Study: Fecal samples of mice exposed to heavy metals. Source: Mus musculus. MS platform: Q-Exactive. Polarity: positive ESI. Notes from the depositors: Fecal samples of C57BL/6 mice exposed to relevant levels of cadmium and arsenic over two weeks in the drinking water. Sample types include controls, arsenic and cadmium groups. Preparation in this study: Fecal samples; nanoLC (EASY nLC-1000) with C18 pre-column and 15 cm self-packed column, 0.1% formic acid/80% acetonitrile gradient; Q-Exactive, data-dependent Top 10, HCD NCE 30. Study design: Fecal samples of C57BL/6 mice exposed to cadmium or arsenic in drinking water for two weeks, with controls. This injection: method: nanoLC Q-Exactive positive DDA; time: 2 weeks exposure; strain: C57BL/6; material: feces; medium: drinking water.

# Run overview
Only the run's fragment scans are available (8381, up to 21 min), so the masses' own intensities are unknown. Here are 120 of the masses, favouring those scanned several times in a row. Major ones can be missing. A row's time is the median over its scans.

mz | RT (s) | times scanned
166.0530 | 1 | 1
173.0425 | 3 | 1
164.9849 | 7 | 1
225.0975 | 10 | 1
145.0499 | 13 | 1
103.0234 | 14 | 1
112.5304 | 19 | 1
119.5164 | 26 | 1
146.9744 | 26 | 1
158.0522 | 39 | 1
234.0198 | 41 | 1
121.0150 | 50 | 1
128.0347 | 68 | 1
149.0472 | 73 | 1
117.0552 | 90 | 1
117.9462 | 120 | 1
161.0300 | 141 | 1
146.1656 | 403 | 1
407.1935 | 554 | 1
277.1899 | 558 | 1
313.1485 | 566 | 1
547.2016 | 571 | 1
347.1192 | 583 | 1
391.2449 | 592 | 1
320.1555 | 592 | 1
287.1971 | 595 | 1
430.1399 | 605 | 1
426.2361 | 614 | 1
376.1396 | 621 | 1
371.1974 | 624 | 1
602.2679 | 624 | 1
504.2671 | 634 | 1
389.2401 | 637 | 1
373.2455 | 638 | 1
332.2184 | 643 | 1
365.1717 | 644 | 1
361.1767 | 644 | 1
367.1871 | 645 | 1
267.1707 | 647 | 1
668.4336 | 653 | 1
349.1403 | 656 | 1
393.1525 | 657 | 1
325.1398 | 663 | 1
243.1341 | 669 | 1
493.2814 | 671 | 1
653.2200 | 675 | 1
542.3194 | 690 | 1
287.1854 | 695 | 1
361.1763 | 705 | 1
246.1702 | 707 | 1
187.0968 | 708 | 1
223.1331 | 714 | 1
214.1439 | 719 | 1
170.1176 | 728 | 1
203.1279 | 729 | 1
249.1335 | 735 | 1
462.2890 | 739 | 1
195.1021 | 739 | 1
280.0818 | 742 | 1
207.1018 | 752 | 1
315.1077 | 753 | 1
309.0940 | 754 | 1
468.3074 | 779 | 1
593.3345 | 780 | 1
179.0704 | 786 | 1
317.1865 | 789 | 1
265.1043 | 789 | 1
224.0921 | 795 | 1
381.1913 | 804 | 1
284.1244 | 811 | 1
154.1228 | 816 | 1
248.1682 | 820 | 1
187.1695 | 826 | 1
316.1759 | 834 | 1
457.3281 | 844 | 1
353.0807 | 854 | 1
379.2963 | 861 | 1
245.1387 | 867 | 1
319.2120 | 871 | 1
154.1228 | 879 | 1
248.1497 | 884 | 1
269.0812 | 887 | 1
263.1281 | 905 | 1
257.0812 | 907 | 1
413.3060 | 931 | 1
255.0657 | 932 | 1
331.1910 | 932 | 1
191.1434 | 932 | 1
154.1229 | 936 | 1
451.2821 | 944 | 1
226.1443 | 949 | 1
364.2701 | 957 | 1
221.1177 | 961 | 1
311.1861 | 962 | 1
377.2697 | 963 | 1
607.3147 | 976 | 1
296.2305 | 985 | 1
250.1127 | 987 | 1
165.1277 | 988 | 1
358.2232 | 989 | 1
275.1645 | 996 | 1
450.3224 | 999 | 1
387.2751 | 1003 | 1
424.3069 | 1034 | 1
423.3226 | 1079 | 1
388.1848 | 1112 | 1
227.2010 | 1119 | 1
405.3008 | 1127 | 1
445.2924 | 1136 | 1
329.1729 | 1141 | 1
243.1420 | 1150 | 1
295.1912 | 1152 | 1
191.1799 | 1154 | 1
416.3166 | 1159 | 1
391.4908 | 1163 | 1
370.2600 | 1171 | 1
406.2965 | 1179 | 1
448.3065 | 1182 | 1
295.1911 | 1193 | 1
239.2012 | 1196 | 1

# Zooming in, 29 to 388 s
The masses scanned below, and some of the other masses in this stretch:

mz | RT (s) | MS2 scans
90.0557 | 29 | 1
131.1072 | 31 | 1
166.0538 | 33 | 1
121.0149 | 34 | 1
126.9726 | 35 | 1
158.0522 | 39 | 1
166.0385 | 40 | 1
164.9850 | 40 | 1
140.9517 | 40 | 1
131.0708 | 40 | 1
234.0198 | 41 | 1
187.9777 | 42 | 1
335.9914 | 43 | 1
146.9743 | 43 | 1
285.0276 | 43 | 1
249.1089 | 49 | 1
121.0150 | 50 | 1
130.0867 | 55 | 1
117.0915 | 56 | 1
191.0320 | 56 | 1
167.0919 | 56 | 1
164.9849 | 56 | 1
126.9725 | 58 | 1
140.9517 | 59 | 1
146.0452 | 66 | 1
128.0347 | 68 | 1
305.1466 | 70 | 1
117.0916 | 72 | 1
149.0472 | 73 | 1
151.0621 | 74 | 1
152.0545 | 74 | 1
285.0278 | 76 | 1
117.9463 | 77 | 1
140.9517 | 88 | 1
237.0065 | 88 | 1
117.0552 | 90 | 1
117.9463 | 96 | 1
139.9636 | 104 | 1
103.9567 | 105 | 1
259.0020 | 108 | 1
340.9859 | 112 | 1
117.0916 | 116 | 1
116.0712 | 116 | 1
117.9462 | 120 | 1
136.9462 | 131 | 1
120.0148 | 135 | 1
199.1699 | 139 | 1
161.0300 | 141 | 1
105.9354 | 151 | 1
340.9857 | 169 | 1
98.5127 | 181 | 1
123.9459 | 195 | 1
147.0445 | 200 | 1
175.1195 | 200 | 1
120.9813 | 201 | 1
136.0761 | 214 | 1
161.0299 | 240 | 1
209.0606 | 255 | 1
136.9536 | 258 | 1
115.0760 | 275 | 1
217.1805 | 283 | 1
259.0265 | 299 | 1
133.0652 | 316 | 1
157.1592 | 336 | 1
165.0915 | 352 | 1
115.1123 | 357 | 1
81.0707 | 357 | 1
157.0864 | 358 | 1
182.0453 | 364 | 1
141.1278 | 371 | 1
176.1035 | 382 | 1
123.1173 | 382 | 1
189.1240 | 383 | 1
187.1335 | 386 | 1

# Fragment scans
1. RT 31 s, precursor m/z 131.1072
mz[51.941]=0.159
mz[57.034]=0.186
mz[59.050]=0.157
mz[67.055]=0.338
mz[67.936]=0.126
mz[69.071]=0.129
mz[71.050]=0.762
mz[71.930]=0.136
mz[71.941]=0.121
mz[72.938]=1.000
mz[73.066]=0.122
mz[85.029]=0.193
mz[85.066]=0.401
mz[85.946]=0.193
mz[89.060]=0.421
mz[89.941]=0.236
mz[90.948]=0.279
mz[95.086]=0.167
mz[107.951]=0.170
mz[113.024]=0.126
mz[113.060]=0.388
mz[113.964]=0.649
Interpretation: Likely formula C7H14O2 ([M+H]+, ion C7H15O2+). Much of the strong signal is not assigned to this ion.

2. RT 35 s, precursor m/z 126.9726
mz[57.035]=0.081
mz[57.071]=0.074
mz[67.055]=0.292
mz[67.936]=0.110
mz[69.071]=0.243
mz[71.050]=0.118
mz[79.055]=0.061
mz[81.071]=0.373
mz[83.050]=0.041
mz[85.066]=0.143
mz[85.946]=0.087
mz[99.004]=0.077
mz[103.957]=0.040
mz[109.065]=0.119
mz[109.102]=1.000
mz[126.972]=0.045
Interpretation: No confident formula. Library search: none.

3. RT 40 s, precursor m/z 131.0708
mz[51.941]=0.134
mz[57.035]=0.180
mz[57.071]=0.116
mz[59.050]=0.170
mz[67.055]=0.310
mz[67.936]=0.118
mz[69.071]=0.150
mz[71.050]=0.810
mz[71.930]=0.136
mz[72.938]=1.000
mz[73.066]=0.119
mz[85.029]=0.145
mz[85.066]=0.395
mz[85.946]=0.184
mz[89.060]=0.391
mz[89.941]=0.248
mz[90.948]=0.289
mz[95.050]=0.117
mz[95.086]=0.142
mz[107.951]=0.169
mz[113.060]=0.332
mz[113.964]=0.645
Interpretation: Precursor loses H2O to 113.060, C2H2O to 89.060, CH2O2 to 85.066, C2H4O2 to 71.050. Fragments with one fitting formula: 113.060 C6H9O2+, 89.060 C4H9O2+, 85.066 C5H9O+, 85.029 C4H5O2+, 73.066 C4H9O+, 71.050 C4H7O+, 69.071 C5H9+, 67.055 C5H7+, 59.050 C3H7O+. Commonly read as 89.060 (polyethylene glycol unit), though other structures fit. No confident formula. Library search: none.

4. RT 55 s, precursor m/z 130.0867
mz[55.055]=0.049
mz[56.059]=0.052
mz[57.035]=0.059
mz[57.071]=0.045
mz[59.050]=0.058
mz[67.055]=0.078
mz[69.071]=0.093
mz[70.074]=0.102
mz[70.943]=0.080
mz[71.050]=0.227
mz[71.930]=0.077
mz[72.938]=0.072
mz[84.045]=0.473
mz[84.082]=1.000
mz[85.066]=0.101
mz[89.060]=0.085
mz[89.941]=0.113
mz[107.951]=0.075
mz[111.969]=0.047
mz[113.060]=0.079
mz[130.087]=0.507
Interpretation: Likely formula C6H11NO2 ([M+H]+, ion C6H12NO2+). Confidence 0.88.
Peaks:
  55.055 C4H7+
  57.035 C3H5O+
  57.071 C4H9+
  59.050 C3H7O+
  67.055 C5H7+
  69.071 C5H9+
  71.050 C4H7O+
  84.045 C4H6NO+
  84.082 C5H10N+
  85.066 C5H9O+
  89.060 C4H9O2+
  113.060 C6H9O2+
  130.087 precursor

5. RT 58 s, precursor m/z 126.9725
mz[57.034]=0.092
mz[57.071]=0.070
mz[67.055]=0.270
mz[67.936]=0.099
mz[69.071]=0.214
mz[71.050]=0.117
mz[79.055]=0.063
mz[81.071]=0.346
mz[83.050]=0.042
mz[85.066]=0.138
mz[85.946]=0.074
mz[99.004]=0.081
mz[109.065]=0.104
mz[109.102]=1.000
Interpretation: No confident formula. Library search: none.

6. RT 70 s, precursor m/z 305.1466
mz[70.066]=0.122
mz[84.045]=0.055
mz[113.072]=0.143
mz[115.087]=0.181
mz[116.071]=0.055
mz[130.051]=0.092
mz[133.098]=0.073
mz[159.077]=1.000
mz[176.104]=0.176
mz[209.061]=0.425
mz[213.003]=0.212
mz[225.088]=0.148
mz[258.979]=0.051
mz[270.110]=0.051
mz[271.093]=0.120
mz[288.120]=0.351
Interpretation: Likely gamma-glutamylcitrulline, NC(=O)NCCCC(NC(=O)CCC(N)C(=O)O)C(=O)O (C11H20N4O6, [M+H]+). Confidence 0.73. Class: Carboxylic acids and derivatives.
Chance of each structure for C11H20N4O6 [M+H]+:
  gamma-glutamylcitrulline, NC(=O)NCCCC(NC(=O)CCC(N)C(=O)O)C(=O)O, p=0.73
  none of these, p=0.27
Peaks:
  70.066 C4H8N+
  84.045 C4H6NO+
  113.072 C5H9N2O+
  115.087 C5H11N2O+
  116.071 C5H10NO2+
  130.051 C5H8NO3+ (*C(=O)CCC(N)C(=O)O)
  133.098 C5H13N2O2+
  159.077 C6H11N2O3+ (*C(CCCNC(N)=O)C(=O)O)
  176.104 C6H14N3O3+ (*NC(CCCNC(N)=O)C(=O)O)
  225.088 C10H13N2O4+
  270.110 C11H16N3O5+
  288.120 C11H18N3O6+

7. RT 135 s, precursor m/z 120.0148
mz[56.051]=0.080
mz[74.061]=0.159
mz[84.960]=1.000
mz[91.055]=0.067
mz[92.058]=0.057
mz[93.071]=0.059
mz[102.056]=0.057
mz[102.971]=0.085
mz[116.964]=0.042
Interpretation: No confident formula. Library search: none.

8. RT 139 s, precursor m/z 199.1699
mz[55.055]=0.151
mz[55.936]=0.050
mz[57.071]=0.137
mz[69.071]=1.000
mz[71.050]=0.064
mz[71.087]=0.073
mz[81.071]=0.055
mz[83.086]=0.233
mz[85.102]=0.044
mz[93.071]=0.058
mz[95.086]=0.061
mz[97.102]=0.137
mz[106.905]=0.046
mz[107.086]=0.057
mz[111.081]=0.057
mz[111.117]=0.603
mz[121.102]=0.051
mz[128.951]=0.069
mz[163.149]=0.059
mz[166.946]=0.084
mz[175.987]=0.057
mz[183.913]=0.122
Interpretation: Likely formula C12H22O2 ([M+H]+, ion C12H23O2+). Confidence 0.84.
Peaks:
  55.055 C4H7+
  57.071 C4H9+
  69.071 C5H9+
  71.050 C4H7O+
  71.087 C5H11+
  81.071 C6H9+
  83.086 C6H11+
  85.102 C6H13+
  93.071 C7H9+
  95.086 C7H11+
  97.102 C7H13+
  107.086 C8H11+
  111.081 C7H11O+
  111.117 C8H15+
  121.102 C9H13+
  163.149 C12H19+

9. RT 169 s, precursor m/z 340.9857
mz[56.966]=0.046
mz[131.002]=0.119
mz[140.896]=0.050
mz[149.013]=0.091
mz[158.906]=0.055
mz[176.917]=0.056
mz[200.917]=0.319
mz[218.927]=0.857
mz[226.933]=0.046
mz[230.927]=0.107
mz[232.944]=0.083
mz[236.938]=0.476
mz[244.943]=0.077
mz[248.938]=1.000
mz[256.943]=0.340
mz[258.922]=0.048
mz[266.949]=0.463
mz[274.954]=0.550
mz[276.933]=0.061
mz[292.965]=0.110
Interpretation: Reads as inorganic or metal-containing ion. Confidence 0.80.

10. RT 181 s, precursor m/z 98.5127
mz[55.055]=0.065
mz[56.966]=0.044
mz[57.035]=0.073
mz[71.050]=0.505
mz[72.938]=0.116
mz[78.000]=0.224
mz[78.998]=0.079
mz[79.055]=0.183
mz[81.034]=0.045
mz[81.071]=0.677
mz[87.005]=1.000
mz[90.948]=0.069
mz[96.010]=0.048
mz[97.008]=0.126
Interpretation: No confident formula. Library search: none.

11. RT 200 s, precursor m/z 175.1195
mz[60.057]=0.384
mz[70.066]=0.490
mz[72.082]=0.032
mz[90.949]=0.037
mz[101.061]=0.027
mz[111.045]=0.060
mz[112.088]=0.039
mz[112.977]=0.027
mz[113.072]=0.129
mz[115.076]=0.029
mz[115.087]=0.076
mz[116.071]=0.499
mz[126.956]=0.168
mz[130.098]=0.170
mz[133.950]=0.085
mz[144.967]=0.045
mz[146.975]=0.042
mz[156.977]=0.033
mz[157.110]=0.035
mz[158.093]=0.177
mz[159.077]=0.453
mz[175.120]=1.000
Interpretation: Likely Arginine, NC(N)=NCCCC(N)C(=O)O (C6H14N4O2, [M+H]+). Confidence 0.84. Class: Carboxylic acids and derivatives.
Chance of each structure for C6H14N4O2 [M+H]+:
  Arginine, NC(N)=NCCCC(N)C(=O)O, p=0.84
  none of these, p=0.16
Peaks:
  70.066 C4H8N+
  72.082 C4H10N+
  112.088 C5H10N3+
  113.072 C5H9N2O+
  115.087 C5H11N2O+
  116.071 C5H10NO2+ (*CCCC(N)C(=O)O)
  130.098 C5H12N3O+
  157.110 C6H13N4O+
  158.093 C6H12N3O2+
  175.120 precursor

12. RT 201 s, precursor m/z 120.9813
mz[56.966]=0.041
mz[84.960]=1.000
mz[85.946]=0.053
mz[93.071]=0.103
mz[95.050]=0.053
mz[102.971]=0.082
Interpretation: Reads as calcium adduct ion (CaCH5O4+). Confidence 0.77.

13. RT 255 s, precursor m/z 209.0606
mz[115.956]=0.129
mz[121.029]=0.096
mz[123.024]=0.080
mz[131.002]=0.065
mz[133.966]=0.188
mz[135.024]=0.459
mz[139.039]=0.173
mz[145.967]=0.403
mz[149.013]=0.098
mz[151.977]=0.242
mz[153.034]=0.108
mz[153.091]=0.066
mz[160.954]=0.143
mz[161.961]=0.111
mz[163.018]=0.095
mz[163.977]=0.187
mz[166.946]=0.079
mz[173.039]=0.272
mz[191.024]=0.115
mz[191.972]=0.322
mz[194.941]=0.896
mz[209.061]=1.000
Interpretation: Precursor loses 2 H2O to 173.039, C2H6O to 163.018. No confident formula. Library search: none.

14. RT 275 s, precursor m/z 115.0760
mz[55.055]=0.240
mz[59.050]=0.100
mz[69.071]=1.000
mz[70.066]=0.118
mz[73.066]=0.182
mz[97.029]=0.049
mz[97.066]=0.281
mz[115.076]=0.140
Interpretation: Precursor loses H2O to 97.066, C2H2O to 73.066, CH2O2 to 69.071, C2H4O2 to 55.055. Fragments with one fitting formula: 97.066 C6H9O+, 73.066 C4H9O+, 70.066 C4H8N+, 69.071 C5H9+. No confident formula. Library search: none.

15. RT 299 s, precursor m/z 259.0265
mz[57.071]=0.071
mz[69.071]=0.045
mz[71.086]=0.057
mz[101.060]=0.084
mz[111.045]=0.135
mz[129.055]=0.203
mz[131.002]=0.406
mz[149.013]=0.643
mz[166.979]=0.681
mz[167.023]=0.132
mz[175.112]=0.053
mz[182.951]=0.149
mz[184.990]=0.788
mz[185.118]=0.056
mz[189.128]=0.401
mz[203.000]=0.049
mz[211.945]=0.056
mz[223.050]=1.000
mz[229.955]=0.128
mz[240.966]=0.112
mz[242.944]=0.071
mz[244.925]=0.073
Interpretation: Reads as metal adduct ion. Confidence 0.57.

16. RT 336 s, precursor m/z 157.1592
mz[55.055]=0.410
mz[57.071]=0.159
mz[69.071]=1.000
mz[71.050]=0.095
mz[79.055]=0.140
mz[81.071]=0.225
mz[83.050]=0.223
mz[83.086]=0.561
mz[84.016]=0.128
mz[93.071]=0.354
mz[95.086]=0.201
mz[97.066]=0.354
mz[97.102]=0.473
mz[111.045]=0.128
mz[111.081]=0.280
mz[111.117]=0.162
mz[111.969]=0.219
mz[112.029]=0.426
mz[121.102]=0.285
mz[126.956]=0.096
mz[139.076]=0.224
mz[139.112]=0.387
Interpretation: Likely formula C10H20O ([M+H]+, ion C10H21O+). Confidence 0.99.
Peaks:
  55.055 C4H7+
  57.071 C4H9+
  69.071 C5H9+
  71.050 C4H7O+
  81.071 C6H9+
  83.086 C6H11+
  95.086 C7H11+
  97.102 C7H13+
  111.117 C8H15+

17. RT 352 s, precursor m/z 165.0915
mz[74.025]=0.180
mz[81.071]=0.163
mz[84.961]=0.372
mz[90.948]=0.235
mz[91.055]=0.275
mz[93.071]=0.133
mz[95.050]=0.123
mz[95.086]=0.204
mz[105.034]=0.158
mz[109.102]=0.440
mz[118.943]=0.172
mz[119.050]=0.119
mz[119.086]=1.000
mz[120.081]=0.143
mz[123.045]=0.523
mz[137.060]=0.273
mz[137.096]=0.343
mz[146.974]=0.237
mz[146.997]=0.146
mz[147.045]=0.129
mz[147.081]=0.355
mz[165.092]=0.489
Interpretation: The ion is best explained as C10H13O2+.
Peaks:
  81.071 C6H9+
  91.055 C7H7+
  93.071 C7H9+
  95.050 C6H7O+
  95.086 C7H11+
  105.034 C7H5O+
  109.102 C8H13+
  119.050 C8H7O+
  119.086 C9H11+
  123.045 C7H7O2+
  137.060 C8H9O2+
  137.096 C9H13O+
  147.081 C10H11O+
  165.092 precursor

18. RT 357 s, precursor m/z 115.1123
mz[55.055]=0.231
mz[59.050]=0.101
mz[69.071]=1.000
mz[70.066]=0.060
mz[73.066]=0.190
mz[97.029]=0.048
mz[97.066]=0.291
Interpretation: Likely formula C7H14O ([M+H]+, ion C7H15O+). Confidence 0.94.
Peaks:
  55.055 C4H7+
  59.050 C3H7O+
  69.071 C5H9+
  73.066 C4H9O+

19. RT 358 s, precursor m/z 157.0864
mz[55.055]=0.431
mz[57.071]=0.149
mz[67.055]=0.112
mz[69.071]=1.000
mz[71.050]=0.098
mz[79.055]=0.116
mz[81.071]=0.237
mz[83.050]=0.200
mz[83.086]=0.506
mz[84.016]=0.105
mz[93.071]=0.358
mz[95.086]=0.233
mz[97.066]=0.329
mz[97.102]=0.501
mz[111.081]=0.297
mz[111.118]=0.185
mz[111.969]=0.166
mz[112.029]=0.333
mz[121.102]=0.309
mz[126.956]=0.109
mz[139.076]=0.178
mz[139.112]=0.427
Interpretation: The ion is C8H13O3+. Confidence 0.99.
Peaks:
  55.055 C4H7+
  57.071 C4H9+
  67.055 C5H7+
  69.071 C5H9+
  71.050 C4H7O+
  79.055 C6H7+
  81.071 C6H9+
  83.050 C5H7O+
  83.086 C6H11+
  93.071 C7H9+
  95.086 C7H11+
  97.066 C6H9O+
  111.081 C7H11O+
  139.076 C8H11O2+

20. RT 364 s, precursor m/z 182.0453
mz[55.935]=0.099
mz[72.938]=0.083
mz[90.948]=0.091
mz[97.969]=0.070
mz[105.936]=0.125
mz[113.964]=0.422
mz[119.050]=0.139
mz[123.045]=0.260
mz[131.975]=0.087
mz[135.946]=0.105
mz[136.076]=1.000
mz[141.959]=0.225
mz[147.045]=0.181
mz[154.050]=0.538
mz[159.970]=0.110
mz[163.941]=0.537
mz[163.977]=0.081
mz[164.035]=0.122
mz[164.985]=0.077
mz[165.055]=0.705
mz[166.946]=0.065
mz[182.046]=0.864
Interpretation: Tentative composition C8H8NO4+. The call may need more than this one scan. Much of the strong signal is not assigned to this ion.

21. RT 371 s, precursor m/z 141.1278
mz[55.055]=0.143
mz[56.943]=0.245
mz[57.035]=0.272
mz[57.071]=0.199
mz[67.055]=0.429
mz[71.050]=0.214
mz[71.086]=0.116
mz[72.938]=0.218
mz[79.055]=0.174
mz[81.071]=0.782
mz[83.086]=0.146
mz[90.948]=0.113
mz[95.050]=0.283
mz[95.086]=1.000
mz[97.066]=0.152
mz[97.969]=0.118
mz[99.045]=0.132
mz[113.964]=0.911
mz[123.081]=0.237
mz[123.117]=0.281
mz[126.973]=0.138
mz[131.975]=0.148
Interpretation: Likely formula C9H16O ([M+H]+, ion C9H17O+). Confidence 0.98.
Peaks:
  55.055 C4H7+
  57.035 C3H5O+
  57.071 C4H9+
  67.055 C5H7+
  71.050 C4H7O+
  71.086 C5H11+
  79.055 C6H7+
  81.071 C6H9+
  83.086 C6H11+
  95.086 C7H11+
  97.066 C6H9O+
  123.117 C9H15+

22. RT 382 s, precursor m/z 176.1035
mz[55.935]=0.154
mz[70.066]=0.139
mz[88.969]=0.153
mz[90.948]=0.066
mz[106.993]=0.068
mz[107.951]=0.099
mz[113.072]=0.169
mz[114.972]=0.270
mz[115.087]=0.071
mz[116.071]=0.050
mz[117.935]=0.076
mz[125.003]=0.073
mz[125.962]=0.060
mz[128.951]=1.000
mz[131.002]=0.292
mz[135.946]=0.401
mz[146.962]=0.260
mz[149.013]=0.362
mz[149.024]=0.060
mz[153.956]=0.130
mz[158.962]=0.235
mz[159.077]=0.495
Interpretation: The ion is C6H14N3O3+. Much of the strong signal is not assigned to this ion.

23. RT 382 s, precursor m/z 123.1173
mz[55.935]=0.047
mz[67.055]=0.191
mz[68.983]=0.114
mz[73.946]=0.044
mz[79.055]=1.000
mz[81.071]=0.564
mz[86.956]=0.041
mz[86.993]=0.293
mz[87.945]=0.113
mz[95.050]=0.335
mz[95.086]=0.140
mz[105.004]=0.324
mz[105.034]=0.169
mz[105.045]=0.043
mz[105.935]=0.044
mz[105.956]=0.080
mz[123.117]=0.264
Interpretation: The ion is C9H15+. Another ion of the same compound would help confirm this. Confidence 0.92.
Peaks:
  67.055 C5H7+
  79.055 C6H7+
  81.071 C6H9+
  95.086 C7H11+
  123.117 precursor

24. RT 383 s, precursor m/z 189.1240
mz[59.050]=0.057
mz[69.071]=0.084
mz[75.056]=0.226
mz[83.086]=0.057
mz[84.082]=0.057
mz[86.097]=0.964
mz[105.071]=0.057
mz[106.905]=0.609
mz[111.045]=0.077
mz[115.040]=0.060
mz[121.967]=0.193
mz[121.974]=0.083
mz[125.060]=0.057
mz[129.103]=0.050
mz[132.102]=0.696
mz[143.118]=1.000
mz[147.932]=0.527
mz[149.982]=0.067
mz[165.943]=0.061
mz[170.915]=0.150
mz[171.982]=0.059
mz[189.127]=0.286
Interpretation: Likely formula C8H16N2O3 ([M+H]+, ion C8H17N2O3+). Confidence 0.96.
Peaks:
  59.050 C3H7O+
  69.071 C5H9+
  75.056 C2H7N2O+
  83.086 C6H11+
  84.082 C5H10N+
  86.097 C5H12N+
  111.045 C6H7O2+
  115.040 C5H7O3+
  125.060 C7H9O2+
  129.103 C6H13N2O+
  132.102 C6H14NO2+
  143.118 C7H15N2O+

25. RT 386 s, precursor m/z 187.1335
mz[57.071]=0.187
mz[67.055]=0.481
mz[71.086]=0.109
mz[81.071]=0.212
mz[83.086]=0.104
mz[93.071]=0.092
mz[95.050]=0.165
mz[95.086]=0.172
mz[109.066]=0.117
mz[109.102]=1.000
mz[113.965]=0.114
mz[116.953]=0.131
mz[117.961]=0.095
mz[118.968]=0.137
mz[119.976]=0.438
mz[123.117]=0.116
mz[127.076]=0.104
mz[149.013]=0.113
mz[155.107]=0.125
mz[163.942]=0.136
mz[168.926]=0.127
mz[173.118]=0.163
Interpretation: Likely formula C10H18O3 ([M+H]+, ion C10H19O3+). Confidence 0.97.
Peaks:
  57.071 C4H9+
  67.055 C5H7+
  71.086 C5H11+
  81.071 C6H9+
  83.086 C6H11+
  93.071 C7H9+
  95.050 C6H7O+
  95.086 C7H11+
  109.066 C7H9O+
  109.102 C8H13+
  123.117 C9H15+
  127.076 C7H11O2+
  155.107 C9H15O2+
  173.118 C9H17O3+

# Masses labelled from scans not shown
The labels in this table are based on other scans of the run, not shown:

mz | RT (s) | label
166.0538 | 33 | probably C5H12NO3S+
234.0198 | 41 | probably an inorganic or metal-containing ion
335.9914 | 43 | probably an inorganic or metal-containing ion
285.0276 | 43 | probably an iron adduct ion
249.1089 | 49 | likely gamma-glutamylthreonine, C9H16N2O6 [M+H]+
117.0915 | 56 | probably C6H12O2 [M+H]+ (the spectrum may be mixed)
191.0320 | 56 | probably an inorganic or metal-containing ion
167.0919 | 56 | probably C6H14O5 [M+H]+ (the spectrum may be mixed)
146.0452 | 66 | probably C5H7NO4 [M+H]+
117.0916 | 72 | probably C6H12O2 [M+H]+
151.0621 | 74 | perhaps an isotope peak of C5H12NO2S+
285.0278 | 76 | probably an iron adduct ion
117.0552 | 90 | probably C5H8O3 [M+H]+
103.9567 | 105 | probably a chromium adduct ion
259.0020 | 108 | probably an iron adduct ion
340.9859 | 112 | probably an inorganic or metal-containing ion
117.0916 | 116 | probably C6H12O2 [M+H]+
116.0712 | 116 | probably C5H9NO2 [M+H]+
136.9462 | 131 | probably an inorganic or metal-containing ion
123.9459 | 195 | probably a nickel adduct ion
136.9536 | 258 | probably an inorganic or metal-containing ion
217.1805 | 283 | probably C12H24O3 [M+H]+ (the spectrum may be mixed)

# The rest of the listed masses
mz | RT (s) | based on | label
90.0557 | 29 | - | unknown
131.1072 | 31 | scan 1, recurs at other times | probably C7H14O2 [M+H]+ (the spectrum may be mixed) (perhaps background, or a peak's tail)
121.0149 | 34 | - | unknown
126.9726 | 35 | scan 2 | unknown
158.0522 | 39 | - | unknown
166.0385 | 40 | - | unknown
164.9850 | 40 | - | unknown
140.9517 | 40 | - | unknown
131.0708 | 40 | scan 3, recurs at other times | unknown (perhaps background, or a peak's tail)
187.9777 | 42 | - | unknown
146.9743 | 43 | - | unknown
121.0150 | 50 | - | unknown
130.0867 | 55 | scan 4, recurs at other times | probably C6H11NO2 [M+H]+ (perhaps background, or a peak's tail)
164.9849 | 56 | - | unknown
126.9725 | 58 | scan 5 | unknown
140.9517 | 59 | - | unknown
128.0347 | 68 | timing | probably [M+H-H2O]+ of the molecule that gives 146.0452 (C5H7NO4)
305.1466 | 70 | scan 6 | likely gamma-glutamylcitrulline, C11H20N4O6 [M+H]+
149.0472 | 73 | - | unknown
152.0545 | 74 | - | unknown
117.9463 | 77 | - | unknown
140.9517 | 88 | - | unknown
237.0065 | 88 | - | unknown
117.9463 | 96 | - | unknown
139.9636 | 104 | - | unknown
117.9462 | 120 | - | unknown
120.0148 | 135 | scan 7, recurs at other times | unknown (perhaps background, or a peak's tail)
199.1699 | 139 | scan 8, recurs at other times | probably C12H22O2 [M+H]+ (perhaps background, or a peak's tail)
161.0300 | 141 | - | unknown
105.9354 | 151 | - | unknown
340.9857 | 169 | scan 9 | probably an inorganic or metal-containing ion
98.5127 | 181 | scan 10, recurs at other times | unknown (perhaps background, or a peak's tail)
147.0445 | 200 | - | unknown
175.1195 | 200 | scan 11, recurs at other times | likely Arginine, C6H14N4O2 [M+H]+ (perhaps background, or a peak's tail)
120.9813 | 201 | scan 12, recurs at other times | probably a calcium adduct ion (perhaps background, or a peak's tail)
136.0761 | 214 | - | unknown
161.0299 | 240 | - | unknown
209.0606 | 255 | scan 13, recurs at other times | unknown (perhaps background, or a peak's tail)
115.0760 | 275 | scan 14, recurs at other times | unknown (perhaps background, or a peak's tail)
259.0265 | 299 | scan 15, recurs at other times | probably a metal adduct ion (perhaps background, or a peak's tail)
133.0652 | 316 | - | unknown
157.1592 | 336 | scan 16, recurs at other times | probably C10H20O [M+H]+ (perhaps background, or a peak's tail)
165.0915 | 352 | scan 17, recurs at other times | C10H13O2+ (perhaps background, or a peak's tail)
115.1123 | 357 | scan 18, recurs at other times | probably C7H14O [M+H]+ (perhaps background, or a peak's tail)
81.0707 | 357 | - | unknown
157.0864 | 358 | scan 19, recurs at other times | C8H13O3+ (perhaps background, or a peak's tail)
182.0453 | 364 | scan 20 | tentatively C8H8NO4+ (the spectrum may be mixed)
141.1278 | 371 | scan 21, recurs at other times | probably C9H16O [M+H]+ (perhaps background, or a peak's tail)
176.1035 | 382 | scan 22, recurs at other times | probably C6H14N3O3+ (the spectrum may be mixed) (perhaps background, or a peak's tail)
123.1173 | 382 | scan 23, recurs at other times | probably C9H15+ (perhaps background, or a peak's tail)
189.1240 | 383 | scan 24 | probably C8H16N2O3 [M+H]+
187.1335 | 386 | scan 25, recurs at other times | probably C10H18O3 [M+H]+ (perhaps background, or a peak's tail)

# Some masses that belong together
- At 66 s, 2 masses probably come from one molecule, C5H7NO4: 146.0452 [M+H]+ and 128.0347 [M+H-H2O]+.